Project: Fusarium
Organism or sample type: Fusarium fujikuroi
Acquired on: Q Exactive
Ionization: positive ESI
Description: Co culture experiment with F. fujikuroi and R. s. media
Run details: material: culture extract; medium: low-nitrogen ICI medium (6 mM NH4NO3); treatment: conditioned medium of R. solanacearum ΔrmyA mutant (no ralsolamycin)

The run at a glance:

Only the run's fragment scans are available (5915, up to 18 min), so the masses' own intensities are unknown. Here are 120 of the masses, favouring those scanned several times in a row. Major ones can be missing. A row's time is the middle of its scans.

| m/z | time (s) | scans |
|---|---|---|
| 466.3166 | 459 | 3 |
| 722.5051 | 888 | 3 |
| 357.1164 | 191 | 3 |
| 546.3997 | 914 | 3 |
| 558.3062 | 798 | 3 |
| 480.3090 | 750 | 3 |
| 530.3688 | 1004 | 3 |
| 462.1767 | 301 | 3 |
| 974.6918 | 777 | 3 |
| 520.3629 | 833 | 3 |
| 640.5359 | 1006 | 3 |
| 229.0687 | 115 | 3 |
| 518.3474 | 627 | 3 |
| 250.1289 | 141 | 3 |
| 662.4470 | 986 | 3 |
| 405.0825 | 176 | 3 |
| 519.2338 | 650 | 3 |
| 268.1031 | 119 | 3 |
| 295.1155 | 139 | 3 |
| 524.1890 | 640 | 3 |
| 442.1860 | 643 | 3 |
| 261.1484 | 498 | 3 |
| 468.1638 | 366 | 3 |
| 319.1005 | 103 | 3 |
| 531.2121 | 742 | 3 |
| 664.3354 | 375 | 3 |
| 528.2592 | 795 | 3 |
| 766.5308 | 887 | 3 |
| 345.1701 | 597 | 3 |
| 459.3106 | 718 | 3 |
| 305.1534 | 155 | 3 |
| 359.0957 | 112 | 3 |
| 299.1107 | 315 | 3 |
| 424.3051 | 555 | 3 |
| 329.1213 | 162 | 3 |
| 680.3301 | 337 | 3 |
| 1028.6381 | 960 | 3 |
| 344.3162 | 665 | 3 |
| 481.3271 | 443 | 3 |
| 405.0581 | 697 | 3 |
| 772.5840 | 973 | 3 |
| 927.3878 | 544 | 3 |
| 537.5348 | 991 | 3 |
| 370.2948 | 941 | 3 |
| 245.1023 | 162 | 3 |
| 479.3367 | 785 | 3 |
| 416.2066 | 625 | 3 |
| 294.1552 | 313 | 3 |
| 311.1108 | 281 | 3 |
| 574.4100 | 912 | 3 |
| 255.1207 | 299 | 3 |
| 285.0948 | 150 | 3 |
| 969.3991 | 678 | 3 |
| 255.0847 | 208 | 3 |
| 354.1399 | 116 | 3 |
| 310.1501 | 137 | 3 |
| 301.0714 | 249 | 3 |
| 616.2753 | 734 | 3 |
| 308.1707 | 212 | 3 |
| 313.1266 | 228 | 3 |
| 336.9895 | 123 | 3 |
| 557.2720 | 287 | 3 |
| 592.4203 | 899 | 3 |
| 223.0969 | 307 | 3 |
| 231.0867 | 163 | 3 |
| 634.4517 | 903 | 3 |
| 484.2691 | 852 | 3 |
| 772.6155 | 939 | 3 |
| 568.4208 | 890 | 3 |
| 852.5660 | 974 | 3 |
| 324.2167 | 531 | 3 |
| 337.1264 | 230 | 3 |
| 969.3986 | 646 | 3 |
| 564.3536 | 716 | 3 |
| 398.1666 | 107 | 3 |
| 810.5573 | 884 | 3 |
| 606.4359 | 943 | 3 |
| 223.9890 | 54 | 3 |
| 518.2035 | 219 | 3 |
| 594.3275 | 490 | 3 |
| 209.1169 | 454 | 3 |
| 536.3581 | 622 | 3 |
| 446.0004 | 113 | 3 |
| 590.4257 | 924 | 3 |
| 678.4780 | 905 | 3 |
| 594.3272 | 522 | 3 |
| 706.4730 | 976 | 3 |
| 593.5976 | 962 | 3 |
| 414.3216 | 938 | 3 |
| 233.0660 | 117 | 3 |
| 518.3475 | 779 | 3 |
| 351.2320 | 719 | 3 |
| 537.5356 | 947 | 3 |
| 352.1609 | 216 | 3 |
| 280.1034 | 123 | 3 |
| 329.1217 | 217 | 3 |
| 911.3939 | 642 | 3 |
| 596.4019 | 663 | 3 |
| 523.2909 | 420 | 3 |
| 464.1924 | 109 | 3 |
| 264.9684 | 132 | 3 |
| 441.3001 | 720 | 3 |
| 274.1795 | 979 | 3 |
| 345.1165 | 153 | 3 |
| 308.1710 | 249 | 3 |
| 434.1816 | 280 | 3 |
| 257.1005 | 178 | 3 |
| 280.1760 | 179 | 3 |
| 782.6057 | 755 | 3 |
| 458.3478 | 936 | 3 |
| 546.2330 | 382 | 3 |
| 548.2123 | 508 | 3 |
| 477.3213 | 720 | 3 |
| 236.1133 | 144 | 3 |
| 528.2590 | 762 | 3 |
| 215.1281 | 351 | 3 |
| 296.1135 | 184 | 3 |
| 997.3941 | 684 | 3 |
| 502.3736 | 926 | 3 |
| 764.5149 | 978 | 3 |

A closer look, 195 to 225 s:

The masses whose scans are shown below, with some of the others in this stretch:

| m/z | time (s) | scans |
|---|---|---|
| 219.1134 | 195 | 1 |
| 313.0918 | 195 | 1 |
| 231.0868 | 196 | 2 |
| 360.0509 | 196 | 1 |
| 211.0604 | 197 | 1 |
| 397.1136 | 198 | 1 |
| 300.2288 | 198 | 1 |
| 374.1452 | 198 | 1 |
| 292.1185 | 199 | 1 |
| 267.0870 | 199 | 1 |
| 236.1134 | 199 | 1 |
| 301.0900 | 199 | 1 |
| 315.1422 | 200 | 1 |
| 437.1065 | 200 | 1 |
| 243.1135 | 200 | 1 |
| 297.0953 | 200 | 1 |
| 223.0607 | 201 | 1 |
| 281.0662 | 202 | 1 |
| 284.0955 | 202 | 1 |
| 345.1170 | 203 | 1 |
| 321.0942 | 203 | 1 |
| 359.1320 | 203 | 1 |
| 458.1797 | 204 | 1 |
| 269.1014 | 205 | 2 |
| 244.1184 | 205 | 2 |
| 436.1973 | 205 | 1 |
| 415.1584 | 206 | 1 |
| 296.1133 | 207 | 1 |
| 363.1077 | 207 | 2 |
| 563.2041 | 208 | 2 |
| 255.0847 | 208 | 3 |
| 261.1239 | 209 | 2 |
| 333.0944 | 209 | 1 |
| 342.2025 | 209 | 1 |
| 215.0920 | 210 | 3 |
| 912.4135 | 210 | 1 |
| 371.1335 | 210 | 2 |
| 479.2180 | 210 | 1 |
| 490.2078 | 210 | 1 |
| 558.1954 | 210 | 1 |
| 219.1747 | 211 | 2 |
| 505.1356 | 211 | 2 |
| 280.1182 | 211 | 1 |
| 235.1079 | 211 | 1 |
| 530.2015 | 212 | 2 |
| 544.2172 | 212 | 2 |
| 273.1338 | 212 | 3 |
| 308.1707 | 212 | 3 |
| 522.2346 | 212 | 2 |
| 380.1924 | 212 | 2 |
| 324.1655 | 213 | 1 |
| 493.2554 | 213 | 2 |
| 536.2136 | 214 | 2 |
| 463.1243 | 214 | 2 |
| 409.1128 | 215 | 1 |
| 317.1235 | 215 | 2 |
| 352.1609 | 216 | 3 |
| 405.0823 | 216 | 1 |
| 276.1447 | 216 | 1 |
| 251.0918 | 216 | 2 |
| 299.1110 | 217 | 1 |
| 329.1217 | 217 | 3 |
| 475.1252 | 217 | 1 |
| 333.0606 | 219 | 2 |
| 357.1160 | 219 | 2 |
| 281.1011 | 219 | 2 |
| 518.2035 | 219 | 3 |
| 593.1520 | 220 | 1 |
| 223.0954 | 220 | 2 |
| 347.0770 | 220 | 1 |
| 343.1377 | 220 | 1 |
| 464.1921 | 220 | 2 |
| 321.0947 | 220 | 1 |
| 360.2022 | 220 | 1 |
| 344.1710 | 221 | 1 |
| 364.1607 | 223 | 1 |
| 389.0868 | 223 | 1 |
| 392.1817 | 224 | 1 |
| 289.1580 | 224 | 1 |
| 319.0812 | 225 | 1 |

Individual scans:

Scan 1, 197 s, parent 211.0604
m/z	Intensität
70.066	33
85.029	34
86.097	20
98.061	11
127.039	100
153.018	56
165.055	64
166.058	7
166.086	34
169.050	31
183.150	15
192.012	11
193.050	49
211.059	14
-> Precursor loses H2O to 193.050, C2H2O to 169.050, CH2O2 to 165.055. Low-mass fragments fit 127.039 C6H7O3+, 85.029 C4H5O2+. No confident formula. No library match.

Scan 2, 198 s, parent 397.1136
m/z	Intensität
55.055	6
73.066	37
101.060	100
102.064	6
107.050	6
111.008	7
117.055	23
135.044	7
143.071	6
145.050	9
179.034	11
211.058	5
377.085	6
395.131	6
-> Low-mass fragments fit 143.071 C7H11O3+, 117.055 C5H9O3+, 111.008 C5H3O3+, 107.050 C7H7O+, 101.060 C5H9O2+. No confident formula. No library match.

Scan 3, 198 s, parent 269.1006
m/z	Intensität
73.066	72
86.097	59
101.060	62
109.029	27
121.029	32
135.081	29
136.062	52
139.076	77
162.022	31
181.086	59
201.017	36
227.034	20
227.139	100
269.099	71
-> Low-mass fragments fit 135.081 C9H11O+, 109.029 C6H5O2+, 101.060 C5H9O2+, 86.097 C5H12N+. No confident formula. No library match.

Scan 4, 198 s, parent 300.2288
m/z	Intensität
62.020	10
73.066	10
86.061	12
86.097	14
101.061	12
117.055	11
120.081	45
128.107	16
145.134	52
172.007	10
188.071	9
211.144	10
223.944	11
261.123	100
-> Low-mass fragments fit 128.107 C7H14NO+, 120.081 C8H10N+, 117.055 C5H9O3+, 101.061 C5H9O2+, 86.097 C5H12N+, 86.061 C4H8NO+. No confident formula. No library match.

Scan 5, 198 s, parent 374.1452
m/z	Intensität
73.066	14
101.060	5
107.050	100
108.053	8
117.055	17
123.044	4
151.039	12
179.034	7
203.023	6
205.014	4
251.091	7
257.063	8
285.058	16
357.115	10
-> Low-mass fragments fit 117.055 C5H9O3+, 107.050 C7H7O+. Formula candidates: C13H26N3NaO6P+ 0.37. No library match.

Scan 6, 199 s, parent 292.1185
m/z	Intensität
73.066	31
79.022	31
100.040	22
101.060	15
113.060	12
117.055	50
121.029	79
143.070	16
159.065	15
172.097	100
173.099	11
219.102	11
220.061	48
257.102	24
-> Low-mass fragments fit 117.055 C5H9O3+, 113.060 C6H9O2+, 101.060 C5H9O2+, 100.040 C4H6NO2+. Formula candidates: C15H18NO5+ 0.29. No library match.

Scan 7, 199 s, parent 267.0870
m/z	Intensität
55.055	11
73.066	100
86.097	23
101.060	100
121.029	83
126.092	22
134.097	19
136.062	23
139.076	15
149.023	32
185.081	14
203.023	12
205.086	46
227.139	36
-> Precursor loses C6H10O4 to 121.029. Low-mass fragments fit 136.062 C5H6N5+, 101.060 C5H9O2+, 86.097 C5H12N+. No confident formula. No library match.

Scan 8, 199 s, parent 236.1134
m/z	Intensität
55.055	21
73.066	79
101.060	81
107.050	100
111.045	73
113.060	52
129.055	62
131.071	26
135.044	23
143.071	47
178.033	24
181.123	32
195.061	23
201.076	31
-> Best ion formula, uncertain: C9H18NO6+. A better scan would help confirm this.
Annotated peaks: 55.055 C4H7+ (C5H11NO6 lost); 73.066 C4H9O+ (C5H9NO5 lost); 101.060 C5H9O2+ (C4H9NO4 lost); 107.050 C7H7O+; 111.045 C6H7O2+; 113.060 C6H9O2+ (C3H9NO4 lost); 129.055 C6H9O3+ (C3H9NO3 lost); 131.071 C6H11O3+ (C3H7NO3 lost); 135.044 C8H7O2+; 143.071 C7H11O3+ (C2H7NO3 lost); 201.076 C9H13O5+ (H2O + NH3 lost)

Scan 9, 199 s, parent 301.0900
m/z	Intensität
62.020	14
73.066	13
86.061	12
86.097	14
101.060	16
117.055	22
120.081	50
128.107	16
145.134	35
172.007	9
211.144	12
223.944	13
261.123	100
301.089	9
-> Low-mass fragments fit 120.081 C8H10N+, 117.055 C5H9O3+, 101.060 C5H9O2+, 86.097 C5H12N+, 86.061 C4H8NO+. No confident formula. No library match.

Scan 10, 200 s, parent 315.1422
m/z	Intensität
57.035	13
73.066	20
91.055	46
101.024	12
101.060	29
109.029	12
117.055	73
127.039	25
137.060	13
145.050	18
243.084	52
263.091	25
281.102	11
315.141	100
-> Low-mass fragments fit 117.055 C5H9O3+, 109.029 C6H5O2+, 101.060 C5H9O2+, 101.024 C4H5O3+, 91.055 C7H7+, 73.066 C4H9O+. No confident formula. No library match.

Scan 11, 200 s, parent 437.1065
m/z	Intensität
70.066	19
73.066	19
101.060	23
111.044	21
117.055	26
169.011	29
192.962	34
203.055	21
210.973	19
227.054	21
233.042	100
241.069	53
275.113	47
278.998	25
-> Low-mass fragments fit 117.055 C5H9O3+, 111.044 C6H7O2+, 101.060 C5H9O2+, 73.066 C4H9O+, 70.066 C4H8N+. No confident formula. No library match.

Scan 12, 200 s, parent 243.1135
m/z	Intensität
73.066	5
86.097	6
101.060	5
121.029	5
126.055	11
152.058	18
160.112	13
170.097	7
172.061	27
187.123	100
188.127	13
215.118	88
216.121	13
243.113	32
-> Low-mass fragments fit 170.097 C12H12N+, 160.112 C11H14N+, 101.060 C5H9O2+, 86.097 C5H12N+. Formula candidates: C14H15N2O2+ 0.45. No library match.

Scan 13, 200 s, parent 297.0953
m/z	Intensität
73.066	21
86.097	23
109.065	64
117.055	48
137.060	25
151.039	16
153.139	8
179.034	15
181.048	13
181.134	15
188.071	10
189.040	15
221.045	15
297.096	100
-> Precursor loses C6H10O4 to 151.039. Low-mass fragments fit 117.055 C5H9O3+, 109.065 C7H9O+, 86.097 C5H12N+. No confident formula. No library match.

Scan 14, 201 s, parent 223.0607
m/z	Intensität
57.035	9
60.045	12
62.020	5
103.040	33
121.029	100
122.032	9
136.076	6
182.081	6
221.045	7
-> Low-mass fragments fit 103.040 C4H7O3+. No confident formula. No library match.

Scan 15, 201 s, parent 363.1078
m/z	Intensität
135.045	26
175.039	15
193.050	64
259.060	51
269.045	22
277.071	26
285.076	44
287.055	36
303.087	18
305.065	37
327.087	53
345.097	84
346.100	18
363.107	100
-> Ion formula C18H19O8+; adduct and structure open.
Annotated peaks: 135.045 C8H7O2+; 175.039 C10H7O3+ (C8H12O5 lost); 193.050 C10H9O4+ (C8H10O4 lost); 259.060 C14H11O5+ (C4H8O3 lost); 269.045 C15H9O5+; 277.071 C14H13O6+ (C4H6O2 lost); 285.076 C16H13O5+ (C2H6O3 lost); 287.055 C15H11O6+ (C3H8O2 lost); 303.087 C16H15O6+ (C2H4O2 lost); 305.065 C15H13O7+ (C3H6O lost); 327.087 C18H15O6+ (2 H2O lost); 345.097 C18H17O7+ (H2O lost); 363.107 precursor

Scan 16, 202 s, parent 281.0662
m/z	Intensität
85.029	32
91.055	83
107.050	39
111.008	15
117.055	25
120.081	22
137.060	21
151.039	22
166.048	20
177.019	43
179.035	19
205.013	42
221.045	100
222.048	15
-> Formula candidates: C13H13O7+ 0.85. Top candidate: [M+H]+ of C13H12O7. Under C13H13O7+: fragments: 221.045 C11H9O5+, 179.035 C9H7O4+, 177.019 C9H5O4+, 151.039 C8H7O3+, 137.060 C8H9O2+, 117.055 C5H9O3+, 111.008 C5H3O3+, 107.050 C7H7O+, 91.055 C7H7+, 85.029 C4H5O2+. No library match.

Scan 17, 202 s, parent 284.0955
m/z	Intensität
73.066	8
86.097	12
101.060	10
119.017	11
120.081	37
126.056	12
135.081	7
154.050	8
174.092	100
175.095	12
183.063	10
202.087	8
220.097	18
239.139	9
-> Low-mass fragments fit 135.081 C9H11O+, 126.056 C6H8NO2+, 120.081 C8H10N+, 101.060 C5H9O2+, 86.097 C5H12N+. Formula candidates: C13H18NO4S+ 0.11. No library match.

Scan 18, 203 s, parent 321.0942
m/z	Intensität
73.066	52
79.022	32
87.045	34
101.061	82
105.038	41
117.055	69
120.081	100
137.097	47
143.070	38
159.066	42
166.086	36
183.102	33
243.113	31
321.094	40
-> Low-mass fragments fit 137.097 C9H13O+, 120.081 C8H10N+, 117.055 C5H9O3+, 101.061 C5H9O2+, 87.045 C4H7O2+. No confident formula. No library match.

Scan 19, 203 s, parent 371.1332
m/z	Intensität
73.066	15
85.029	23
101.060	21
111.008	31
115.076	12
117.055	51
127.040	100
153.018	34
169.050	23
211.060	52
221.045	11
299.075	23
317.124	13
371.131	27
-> Ion C17H23O9+, likely [M+H]+ of C17H22O9; structure open.
Annotated peaks: 73.066 C4H9O+; 85.029 C4H5O2+; 101.060 C5H9O2+; 111.008 C5H3O3+; 115.076 C6H11O2+; 117.055 C5H9O3+; 127.040 C6H7O3+; 153.018 C7H5O4+; 169.050 C8H9O4+; 211.060 C10H11O5+ (C7H12O4 lost); 221.045 C11H9O5+ (C6H14O4 lost); 317.124 C14H21O8+ (C3H2O lost)

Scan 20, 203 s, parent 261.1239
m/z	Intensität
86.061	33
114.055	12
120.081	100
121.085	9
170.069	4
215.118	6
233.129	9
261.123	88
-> Ion formula C14H17N2O3+; adduct and structure open. Class: Carboxylic acids and derivatives.
Annotated peaks: 86.061 C4H8NO+ (C10H9NO2 lost); 114.055 C5H8NO2+ (C9H9NO lost); 120.081 C8H10N+ (C6H7NO3 lost); 215.118 C13H15N2O+ (CH2O2 lost); 233.129 C13H17N2O2+ (CO lost); 261.123 precursor

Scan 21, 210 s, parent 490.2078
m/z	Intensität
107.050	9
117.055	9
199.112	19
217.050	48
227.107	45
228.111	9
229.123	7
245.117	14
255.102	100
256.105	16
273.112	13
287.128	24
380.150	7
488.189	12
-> Low-mass fragments fit 117.055 C5H9O3+, 107.050 C7H7O+. No confident formula. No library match.

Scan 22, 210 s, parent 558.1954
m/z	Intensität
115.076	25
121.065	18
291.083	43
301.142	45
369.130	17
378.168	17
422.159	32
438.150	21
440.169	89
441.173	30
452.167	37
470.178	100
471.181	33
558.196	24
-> Low-mass fragments fit 121.065 C8H9O+, 115.076 C6H11O2+. No confident formula. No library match.

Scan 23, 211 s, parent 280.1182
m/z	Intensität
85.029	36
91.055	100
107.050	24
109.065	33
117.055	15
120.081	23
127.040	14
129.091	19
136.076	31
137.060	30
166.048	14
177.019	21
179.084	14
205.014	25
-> Best ion formula, uncertain: C14H18NO5+.
Annotated peaks: 85.029 C4H5O2+ (C10H13NO3 lost); 91.055 C7H7+ (C7H11NO5 lost); 107.050 C7H7O+ (C7H11NO4 lost); 109.065 C7H9O+ (C7H9NO4 lost); 117.055 C5H9O3+ (C9H9NO2 lost); 120.081 C8H10N+ (C6H8O5 lost); 127.040 C6H7O3+ (C8H11NO2 lost); 129.091 C7H13O2+ (C7H5NO3 lost); 136.076 C8H10NO+ (C6H8O4 lost); 137.060 C8H9O2+ (C6H9NO3 lost); 177.019 C9H5O4+ (C5H13NO lost)

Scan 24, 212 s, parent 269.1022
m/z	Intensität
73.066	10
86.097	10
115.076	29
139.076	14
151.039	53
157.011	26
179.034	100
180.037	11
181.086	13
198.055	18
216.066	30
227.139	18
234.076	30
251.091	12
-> Ion C13H17O6+, likely [M+H]+ of C13H16O6; structure open.
Annotated peaks: 73.066 C4H9O+ (C9H8O5 lost); 115.076 C6H11O2+ (C7H6O4 lost); 139.076 C8H11O2+ (C5H6O4 lost); 151.039 C8H7O3+ (C5H10O3 lost); 179.034 C9H7O4+ (C4H10O2 lost); 181.086 C10H13O3+ (C3H4O3 lost)

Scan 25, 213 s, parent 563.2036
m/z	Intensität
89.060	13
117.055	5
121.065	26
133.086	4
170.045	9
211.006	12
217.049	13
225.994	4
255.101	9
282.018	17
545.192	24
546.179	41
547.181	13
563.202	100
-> Precursor loses NH3 to 546.179. Low-mass fragments fit 133.086 C6H13O3+, 121.065 C8H9O+, 117.055 C5H9O3+, 89.060 C4H9O2+. No confident formula. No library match.

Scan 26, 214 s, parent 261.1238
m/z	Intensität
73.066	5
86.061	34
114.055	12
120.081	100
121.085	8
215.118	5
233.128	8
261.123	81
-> Ion formula C14H17N2O3+; adduct and structure open. Class: Carboxylic acids and derivatives.
Annotated peaks: 73.066 C4H9O+ (C10H8N2O2 lost); 86.061 C4H8NO+ (C10H9NO2 lost); 114.055 C5H8NO2+ (C9H9NO lost); 120.081 C8H10N+ (C6H7NO3 lost); 215.118 C13H15N2O+ (CH2O2 lost); 233.128 C13H17N2O2+ (CO lost); 261.123 precursor

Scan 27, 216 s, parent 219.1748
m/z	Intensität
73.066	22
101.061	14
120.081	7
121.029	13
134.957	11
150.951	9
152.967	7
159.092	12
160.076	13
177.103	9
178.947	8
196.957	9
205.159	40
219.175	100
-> No confident formula. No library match.

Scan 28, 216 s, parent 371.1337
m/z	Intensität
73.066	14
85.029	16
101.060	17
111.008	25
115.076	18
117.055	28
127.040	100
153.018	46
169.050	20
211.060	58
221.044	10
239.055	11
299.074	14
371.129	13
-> Ion C17H23O9+, likely [M+H]+ of C17H22O9; structure open.
Annotated peaks: 73.066 C4H9O+; 85.029 C4H5O2+; 101.060 C5H9O2+; 111.008 C5H3O3+; 115.076 C6H11O2+; 117.055 C5H9O3+; 127.040 C6H7O3+; 153.018 C7H5O4+; 169.050 C8H9O4+; 211.060 C10H11O5+ (C7H12O4 lost); 221.044 C11H9O5+ (C6H14O4 lost)

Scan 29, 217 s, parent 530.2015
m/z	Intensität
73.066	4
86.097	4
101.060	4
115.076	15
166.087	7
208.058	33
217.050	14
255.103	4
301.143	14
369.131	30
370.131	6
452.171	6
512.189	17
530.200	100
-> Low-mass fragments fit 115.076 C6H11O2+, 101.060 C5H9O2+, 86.097 C5H12N+. Formula candidates: C25H33NNaO10+ 0.16. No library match.

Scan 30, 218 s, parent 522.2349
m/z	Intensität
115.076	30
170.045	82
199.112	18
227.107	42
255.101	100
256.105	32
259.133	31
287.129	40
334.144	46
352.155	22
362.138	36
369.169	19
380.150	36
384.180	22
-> Low-mass fragments fit 115.076 C6H11O2+. No confident formula. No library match.

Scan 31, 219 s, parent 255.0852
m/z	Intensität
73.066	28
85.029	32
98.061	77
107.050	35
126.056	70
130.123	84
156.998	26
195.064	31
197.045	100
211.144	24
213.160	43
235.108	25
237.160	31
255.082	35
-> Precursor loses C2H4O2 to 195.064. Low-mass fragments fit 126.056 C6H8NO2+, 107.050 C7H7O+, 98.061 C5H8NO+, 85.029 C4H5O2+. No confident formula. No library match.

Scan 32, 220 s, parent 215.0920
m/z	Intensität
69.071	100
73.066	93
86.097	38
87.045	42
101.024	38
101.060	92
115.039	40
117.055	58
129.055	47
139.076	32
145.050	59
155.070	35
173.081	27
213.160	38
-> Precursor loses C2H2O to 173.081. Low-mass fragments fit 129.055 C6H9O3+, 117.055 C5H9O3+, 115.039 C5H7O3+, 101.060 C5H9O2+, 101.024 C4H5O3+, 87.045 C4H7O2+, 73.066 C4H9O+. No confident formula. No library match.

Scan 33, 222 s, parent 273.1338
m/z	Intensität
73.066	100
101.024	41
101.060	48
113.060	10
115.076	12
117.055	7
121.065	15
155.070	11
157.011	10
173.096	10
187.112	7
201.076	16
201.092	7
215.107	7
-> Low-mass fragments fit 121.065 C8H9O+, 117.055 C5H9O3+, 115.076 C6H11O2+, 113.060 C6H9O2+, 101.060 C5H9O2+, 101.024 C4H5O3+. No confident formula. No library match.

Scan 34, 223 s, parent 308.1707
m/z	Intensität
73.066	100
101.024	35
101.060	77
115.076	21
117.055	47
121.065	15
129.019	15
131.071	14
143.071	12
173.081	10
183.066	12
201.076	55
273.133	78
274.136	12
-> Best ion formula, uncertain: C13H26NO7+.
Annotated peaks: 73.066 C4H9O+; 101.024 C4H5O3+; 101.060 C5H9O2+; 115.076 C6H11O2+ (C7H15NO5 lost); 117.055 C5H9O3+ (C8H17NO4 lost); 121.065 C8H9O+; 129.019 C5H5O4+; 131.071 C6H11O3+ (C7H15NO4 lost); 143.071 C7H11O3+ (C6H15NO4 lost); 173.081 C8H13O4+ (C5H13NO3 lost); 273.133 C13H21O6+ (H2O + NH3 lost)

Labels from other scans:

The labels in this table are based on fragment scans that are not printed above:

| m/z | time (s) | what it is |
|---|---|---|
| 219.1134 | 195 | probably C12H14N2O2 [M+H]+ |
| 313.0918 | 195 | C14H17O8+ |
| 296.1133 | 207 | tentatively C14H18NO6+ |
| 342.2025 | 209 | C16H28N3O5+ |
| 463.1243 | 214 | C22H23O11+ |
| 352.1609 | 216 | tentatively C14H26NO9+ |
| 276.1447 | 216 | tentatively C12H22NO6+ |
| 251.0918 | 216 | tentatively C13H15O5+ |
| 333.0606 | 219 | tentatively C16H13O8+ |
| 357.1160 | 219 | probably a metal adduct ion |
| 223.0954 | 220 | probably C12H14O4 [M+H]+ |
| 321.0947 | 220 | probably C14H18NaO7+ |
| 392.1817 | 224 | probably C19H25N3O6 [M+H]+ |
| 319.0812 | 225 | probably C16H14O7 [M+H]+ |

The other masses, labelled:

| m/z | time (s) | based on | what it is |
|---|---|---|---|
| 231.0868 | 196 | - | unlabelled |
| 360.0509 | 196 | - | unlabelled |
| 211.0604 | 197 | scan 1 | unlabelled |
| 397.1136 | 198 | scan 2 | unlabelled |
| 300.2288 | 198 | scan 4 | unlabelled |
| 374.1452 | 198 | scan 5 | unlabelled |
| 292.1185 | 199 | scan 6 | unlabelled |
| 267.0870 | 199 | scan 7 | unlabelled |
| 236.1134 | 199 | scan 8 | tentatively C9H18NO6+ |
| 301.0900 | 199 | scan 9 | unlabelled |
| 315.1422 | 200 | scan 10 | unlabelled |
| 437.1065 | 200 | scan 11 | unlabelled |
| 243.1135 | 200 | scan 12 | unlabelled |
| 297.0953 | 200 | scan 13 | unlabelled |
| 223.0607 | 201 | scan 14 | unlabelled |
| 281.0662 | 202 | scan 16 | unlabelled |
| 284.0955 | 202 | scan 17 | unlabelled |
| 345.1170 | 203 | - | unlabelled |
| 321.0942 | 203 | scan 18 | unlabelled |
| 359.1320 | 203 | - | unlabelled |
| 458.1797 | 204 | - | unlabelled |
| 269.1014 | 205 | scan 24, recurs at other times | probably C13H16O6 [M+H]+ (perhaps background, or a peak's tail) |
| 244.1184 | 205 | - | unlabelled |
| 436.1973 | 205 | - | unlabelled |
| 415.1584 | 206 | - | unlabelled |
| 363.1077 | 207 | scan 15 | C18H19O8+ |
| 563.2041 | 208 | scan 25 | unlabelled |
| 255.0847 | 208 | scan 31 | unlabelled |
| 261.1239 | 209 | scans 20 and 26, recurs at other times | C14H17N2O3+ (perhaps background, or a peak's tail) |
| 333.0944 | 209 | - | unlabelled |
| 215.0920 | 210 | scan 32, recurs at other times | unlabelled (perhaps background, or a peak's tail) |
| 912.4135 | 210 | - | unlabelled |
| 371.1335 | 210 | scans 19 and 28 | probably C17H22O9 [M+H]+ |
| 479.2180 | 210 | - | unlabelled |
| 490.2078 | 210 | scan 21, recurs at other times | unlabelled (perhaps background, or a peak's tail) |
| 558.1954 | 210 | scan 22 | unlabelled |
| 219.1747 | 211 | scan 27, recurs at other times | unlabelled (perhaps background, or a peak's tail) |
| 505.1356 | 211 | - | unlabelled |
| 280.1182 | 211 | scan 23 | tentatively C14H18NO5+ |
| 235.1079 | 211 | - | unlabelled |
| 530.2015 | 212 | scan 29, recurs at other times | unlabelled (perhaps background, or a peak's tail) |
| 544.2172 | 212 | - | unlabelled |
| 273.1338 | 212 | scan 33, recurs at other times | unlabelled (perhaps background, or a peak's tail) |
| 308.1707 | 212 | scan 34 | tentatively C13H26NO7+ |
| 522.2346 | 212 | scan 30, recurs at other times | unlabelled (perhaps background, or a peak's tail) |
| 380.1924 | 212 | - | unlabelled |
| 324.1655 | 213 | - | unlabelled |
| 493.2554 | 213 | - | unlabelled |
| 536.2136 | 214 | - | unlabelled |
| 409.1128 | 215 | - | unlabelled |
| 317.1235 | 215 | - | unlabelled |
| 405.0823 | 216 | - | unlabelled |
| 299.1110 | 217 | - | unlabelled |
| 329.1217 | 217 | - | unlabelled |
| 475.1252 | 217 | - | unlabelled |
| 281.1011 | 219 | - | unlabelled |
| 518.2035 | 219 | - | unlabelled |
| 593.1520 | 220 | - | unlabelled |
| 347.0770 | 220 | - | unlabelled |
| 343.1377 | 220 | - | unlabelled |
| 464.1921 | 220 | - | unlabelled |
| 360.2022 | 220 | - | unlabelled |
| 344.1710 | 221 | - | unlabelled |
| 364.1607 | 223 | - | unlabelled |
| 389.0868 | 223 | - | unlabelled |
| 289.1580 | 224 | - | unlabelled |